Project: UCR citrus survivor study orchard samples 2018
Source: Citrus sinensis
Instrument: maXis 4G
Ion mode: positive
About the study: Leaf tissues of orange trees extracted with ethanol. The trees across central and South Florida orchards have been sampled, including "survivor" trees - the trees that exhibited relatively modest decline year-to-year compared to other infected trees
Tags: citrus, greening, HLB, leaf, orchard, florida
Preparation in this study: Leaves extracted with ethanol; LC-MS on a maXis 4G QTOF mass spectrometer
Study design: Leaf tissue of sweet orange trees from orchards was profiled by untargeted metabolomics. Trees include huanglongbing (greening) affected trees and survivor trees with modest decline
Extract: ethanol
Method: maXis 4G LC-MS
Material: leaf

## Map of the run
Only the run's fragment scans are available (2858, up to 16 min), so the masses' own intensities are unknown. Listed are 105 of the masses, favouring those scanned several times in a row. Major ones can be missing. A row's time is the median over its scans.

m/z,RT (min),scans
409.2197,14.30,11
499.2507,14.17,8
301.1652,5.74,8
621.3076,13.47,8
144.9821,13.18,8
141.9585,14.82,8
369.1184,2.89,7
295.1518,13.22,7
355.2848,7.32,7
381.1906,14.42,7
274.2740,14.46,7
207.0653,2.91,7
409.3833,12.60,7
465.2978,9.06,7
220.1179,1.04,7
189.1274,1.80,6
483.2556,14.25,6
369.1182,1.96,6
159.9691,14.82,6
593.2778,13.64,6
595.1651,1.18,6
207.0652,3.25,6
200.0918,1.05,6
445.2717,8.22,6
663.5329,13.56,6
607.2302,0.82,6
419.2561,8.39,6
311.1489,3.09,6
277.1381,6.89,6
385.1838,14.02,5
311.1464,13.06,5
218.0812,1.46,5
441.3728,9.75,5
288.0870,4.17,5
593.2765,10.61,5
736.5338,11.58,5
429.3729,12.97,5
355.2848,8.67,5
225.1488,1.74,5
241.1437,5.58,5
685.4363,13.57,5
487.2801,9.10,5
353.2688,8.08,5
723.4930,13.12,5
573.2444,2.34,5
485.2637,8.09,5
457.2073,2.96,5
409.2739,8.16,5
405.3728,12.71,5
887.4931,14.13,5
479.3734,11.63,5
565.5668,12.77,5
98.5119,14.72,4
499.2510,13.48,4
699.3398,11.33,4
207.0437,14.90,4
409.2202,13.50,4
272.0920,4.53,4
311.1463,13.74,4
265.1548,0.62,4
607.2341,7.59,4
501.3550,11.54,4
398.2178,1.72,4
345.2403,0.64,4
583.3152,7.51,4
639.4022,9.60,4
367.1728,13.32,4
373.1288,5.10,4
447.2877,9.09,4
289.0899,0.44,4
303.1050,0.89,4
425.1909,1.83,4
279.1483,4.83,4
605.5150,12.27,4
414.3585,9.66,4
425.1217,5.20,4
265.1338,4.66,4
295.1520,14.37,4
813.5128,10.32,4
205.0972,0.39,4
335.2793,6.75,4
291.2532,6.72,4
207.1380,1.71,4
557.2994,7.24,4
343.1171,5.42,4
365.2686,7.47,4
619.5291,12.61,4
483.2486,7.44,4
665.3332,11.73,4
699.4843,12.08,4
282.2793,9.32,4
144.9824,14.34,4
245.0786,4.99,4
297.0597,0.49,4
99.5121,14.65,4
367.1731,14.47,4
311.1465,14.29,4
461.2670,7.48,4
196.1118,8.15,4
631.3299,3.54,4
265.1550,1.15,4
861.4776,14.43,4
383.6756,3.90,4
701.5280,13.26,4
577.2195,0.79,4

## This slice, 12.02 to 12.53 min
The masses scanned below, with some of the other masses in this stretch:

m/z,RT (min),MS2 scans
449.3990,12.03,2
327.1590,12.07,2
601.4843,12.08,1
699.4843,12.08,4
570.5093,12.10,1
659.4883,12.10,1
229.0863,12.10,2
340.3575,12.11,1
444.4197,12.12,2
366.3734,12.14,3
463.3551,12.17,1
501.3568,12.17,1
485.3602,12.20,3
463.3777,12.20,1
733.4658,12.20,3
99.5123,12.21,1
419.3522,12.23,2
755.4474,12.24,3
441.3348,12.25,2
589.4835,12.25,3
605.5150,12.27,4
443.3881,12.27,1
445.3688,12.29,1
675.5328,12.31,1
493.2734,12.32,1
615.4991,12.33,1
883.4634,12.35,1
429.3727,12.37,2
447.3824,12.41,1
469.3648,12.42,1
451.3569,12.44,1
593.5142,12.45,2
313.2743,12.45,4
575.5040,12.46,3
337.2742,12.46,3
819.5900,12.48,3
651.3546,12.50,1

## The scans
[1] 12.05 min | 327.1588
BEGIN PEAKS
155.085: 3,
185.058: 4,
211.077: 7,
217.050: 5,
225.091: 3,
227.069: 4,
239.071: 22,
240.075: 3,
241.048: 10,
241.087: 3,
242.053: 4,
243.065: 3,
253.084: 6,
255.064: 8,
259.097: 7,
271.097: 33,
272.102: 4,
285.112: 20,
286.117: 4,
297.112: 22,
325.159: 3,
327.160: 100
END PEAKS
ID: Ion C20H23O4+, likely [M+H]+ of C20H22O4; structure open. (p = 0.98).
Chance of each structure for C20H22O4 [M+H]+: 29% Dentatin, C=CC(C)(C)c1c2c(c(OC)c3ccc(=O)oc13)C=CC(C)(C)O2; 17% C=CC(C)(C)c1c(OC)c2c(c3ccc(=O)oc13)OC(C)(C)C=C2; 54% something else

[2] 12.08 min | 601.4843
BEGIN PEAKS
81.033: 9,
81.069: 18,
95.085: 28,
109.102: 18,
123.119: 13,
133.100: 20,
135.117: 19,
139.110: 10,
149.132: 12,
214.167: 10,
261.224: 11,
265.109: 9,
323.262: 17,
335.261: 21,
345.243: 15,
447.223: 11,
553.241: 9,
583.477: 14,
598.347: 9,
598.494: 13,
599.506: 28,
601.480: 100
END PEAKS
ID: Ion formula probably C38H65O5+. A better scan would help confirm this.

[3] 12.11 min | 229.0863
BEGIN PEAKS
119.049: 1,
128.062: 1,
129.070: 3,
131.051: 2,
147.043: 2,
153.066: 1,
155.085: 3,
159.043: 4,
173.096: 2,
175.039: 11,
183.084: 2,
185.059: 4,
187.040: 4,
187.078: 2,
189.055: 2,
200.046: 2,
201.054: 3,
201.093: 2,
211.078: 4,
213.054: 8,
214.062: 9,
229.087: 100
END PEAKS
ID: Ion C14H13O3+, likely [M+H]+ of C14H12O3; structure open. (p = 0.95).
Chance of each structure for C14H12O3 [M+H]+: 19% Seselin, CC1(C)C=Cc2c(ccc3ccc(=O)oc23)O1; 11% Xanthyletin, CC1(C)C=Cc2cc3ccc(=O)oc3cc2O1; 70% something else

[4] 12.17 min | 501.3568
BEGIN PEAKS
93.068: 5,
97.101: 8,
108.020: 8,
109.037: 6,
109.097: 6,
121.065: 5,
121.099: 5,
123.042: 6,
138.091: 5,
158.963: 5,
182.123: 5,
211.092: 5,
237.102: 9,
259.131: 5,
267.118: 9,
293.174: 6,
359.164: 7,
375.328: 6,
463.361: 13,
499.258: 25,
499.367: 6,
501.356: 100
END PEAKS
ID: By mass alone: 121.065 C8H9O+, 97.101 C7H13+. No formula scored well. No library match.

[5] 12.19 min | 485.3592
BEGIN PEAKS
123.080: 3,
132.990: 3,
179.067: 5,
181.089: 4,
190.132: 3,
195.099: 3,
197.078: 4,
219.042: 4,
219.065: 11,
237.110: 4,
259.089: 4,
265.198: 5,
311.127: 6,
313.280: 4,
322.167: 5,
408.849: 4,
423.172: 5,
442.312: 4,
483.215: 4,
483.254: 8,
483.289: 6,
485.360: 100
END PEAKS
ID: Ion formula probably C29H50NaO4+. Another ion of the same compound would help confirm this.

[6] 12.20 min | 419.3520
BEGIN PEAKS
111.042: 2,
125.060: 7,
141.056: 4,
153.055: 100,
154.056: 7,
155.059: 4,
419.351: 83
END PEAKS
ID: Ion formula C27H47O3+; adduct and structure open. A better scan would help confirm this. (p = 0.91)

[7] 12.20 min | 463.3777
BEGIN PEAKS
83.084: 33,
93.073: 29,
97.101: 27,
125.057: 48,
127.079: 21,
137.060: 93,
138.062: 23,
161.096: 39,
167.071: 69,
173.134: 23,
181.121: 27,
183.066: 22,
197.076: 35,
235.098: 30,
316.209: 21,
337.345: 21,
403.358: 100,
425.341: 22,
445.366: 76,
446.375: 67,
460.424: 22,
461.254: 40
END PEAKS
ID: Mass differences fit H2O to 445.366. Ion formula C29H51O4+; adduct and structure open.

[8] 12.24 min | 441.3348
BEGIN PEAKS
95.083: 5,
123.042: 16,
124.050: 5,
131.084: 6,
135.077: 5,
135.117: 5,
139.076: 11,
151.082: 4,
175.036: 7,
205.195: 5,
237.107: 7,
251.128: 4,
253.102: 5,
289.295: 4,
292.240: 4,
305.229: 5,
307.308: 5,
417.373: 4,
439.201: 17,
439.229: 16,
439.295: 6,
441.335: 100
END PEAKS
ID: Ion formula probably C27H46NaO3+. Another ion of the same compound would help confirm this.

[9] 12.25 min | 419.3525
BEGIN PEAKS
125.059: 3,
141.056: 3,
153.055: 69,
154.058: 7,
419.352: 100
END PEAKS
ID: Ion C27H47O3+, likely [M+H]+ of C27H46O3; structure open. (p = 0.91).
Chance of each structure for C27H46O3 [M+H]+: 8% CCCCCCCCCCCCCCCCCCCCC1=CC(=O)C=C(OC)C1=O (in silico); 4% COc1c(O)cc(O)cc1CCC(C)CCCC(C)CCCC(C)CCC=C(C)C; 88% something else

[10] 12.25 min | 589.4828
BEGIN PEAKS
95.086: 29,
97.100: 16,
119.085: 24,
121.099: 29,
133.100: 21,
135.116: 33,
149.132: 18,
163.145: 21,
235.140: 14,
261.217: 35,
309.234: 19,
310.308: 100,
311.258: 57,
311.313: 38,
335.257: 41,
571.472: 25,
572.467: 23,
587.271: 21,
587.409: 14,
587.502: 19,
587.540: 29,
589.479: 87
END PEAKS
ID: Mass differences fit H2O to 571.472. Ion formula C37H65O5+; adduct and structure open. Much of the strong signal is not assigned to this ion.

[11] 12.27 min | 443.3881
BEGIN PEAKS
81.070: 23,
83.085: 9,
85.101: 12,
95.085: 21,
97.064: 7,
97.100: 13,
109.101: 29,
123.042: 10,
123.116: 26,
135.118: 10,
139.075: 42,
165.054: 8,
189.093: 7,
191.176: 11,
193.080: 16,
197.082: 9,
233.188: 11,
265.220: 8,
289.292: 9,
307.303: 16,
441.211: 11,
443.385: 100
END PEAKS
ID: Ion formula C30H51O2+; adduct and structure open.

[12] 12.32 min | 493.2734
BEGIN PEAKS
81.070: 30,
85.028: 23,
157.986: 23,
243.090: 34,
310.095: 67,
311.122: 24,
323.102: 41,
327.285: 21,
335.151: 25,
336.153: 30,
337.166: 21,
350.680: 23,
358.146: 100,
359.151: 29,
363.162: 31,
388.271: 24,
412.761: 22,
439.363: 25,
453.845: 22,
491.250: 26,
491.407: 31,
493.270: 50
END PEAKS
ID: By mass alone: 85.028 C4H5O2+, 81.070 C6H9+. No formula scored well. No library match.

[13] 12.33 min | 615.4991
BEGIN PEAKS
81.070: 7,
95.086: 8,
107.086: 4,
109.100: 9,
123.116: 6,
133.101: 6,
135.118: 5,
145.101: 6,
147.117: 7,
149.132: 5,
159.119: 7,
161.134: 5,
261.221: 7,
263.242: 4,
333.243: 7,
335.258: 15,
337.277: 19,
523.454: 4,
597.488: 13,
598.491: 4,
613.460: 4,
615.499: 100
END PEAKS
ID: Mass differences fit H2O to 597.488. Ion formula C39H67O5+; adduct and structure open. (p = 0.99) Class: Glycerolipids.

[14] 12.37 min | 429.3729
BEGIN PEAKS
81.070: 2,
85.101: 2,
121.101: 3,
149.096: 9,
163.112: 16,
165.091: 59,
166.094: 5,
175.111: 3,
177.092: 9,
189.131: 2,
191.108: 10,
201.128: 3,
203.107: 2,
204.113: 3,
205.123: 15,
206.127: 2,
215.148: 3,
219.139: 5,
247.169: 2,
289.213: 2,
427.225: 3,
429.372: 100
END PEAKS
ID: Ion formula C29H49O2+; adduct and structure open. (p = 0.99).
Chance of each structure: 12% Cc1c(C)c2c(c(C)c1O)C=CC(C)(CCCC(C)CCCC(C)CCCC(C)C)O2 as [M+H]+; 9% Tocopherylquinone, CC1=C(C)C(=O)C(CCC(C)(O)CCCC(C)CCCC(C)CCCC(C)C)=C(C)C1=O as [M+H-H2O]+; 4% Cc1c(C)c2c(c(C)c1O)CCC(C)(CCCC(C)CCCC(C)CCCC(C)(C)O)O2 as [M+H-H2O]+; 3% 13-hydroxy-alpha-tocopherol, Cc1c(C)c2c(c(C)c1O)CCC(C)(CCCC(C)CCCC(C)CCCC(C)CO)O2 as [M+H-H2O]+; 72% something else

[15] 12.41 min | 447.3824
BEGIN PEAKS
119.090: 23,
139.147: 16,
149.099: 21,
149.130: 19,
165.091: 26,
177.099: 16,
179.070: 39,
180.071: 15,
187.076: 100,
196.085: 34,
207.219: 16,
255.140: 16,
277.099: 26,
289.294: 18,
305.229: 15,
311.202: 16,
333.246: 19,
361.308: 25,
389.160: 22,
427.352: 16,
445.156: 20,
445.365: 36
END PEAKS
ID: Ion formula probably C29H51O3+. Much of the strong signal is not assigned to this ion.

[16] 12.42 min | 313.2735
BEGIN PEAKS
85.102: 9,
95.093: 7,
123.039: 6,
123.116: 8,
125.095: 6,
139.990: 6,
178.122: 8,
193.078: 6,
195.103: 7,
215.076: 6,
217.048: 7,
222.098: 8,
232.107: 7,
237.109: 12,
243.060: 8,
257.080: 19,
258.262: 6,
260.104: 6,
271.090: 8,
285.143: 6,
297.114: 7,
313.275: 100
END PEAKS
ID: Ion formula probably C19H37O3+. A better scan would help confirm this.

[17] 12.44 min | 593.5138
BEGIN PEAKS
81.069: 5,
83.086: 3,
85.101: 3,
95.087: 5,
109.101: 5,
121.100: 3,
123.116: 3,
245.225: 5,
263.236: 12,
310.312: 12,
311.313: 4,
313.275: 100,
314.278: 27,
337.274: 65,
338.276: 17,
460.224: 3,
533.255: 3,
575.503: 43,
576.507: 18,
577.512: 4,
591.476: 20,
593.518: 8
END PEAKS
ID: Mass differences fit H2O to 575.503. Ion formula C37H69O5+; adduct and structure open.

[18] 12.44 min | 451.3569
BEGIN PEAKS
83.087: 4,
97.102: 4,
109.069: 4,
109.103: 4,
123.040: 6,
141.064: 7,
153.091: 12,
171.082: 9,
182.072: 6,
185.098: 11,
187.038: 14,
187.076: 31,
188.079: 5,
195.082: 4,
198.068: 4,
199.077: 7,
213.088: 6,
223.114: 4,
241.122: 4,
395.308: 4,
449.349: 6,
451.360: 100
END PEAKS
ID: By mass alone: 97.102 C7H13+. No formula scored well. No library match.

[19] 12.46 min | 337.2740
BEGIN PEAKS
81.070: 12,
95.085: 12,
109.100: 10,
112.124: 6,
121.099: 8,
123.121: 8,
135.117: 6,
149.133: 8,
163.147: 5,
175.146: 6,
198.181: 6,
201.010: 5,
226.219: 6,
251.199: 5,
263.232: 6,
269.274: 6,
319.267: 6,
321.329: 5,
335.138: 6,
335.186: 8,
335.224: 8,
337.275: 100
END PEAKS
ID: Ion formula C21H37O3+; adduct and structure open.

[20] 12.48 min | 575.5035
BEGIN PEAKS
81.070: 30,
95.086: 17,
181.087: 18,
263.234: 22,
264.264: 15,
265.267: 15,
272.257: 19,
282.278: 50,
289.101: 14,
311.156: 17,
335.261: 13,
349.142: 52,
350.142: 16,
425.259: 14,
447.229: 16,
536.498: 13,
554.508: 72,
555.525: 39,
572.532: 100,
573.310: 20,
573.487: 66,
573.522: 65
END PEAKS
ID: By mass alone: 95.086 C7H11+, 81.070 C6H9+. No formula scored well. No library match.

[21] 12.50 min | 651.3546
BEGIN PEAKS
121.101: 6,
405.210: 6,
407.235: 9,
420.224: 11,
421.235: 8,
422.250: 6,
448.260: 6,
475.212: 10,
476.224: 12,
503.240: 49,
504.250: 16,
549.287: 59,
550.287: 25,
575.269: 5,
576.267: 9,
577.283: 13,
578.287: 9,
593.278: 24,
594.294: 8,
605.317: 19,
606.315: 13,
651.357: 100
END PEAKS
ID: Ion formula probably C39H47N4O5+. (p = 0.57)

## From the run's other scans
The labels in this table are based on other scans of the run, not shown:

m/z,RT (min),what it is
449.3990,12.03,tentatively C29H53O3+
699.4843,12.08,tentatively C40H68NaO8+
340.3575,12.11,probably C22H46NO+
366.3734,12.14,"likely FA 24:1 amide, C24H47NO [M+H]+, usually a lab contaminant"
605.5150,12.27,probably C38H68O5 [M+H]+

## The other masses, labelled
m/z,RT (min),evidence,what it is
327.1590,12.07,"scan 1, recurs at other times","probably C20H22O4 [M+H]+ (perhaps background, or a peak's tail)"
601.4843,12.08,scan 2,tentatively C38H65O5+
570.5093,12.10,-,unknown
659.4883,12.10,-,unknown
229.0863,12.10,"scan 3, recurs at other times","probably C14H12O3 [M+H]+ (perhaps background, or a peak's tail)"
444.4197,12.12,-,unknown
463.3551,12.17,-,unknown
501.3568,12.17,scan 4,unknown
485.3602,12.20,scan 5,tentatively C29H50NaO4+
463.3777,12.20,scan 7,probably C29H51O4+
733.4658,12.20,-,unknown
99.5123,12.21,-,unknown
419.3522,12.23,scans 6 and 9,probably C27H46O3 [M+H]+
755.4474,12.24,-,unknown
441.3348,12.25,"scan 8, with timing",probably [M+Na]+ of the molecule that gives 419.3522 (C27H46O3)
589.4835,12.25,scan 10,probably C37H65O5+ (the spectrum may be mixed)
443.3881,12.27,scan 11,probably C30H51O2+
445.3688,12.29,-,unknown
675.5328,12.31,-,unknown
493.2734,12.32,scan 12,unknown
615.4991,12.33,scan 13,C39H67O5+
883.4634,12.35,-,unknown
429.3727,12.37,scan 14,C29H49O2+
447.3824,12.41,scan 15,tentatively C29H51O3+ (the spectrum may be mixed)
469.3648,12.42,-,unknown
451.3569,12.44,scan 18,unknown
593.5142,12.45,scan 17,probably C37H69O5+
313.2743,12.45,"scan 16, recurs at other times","tentatively C19H37O3+ (perhaps background, or a peak's tail)"
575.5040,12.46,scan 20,unknown
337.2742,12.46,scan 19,probably C21H37O3+
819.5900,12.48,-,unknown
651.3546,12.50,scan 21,tentatively C39H47N4O5+

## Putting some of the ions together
- At 12.23 min, 2 masses probably come from one molecule, C27H46O3: 419.3522 [M+H]+ and 441.3348 [M+Na]+.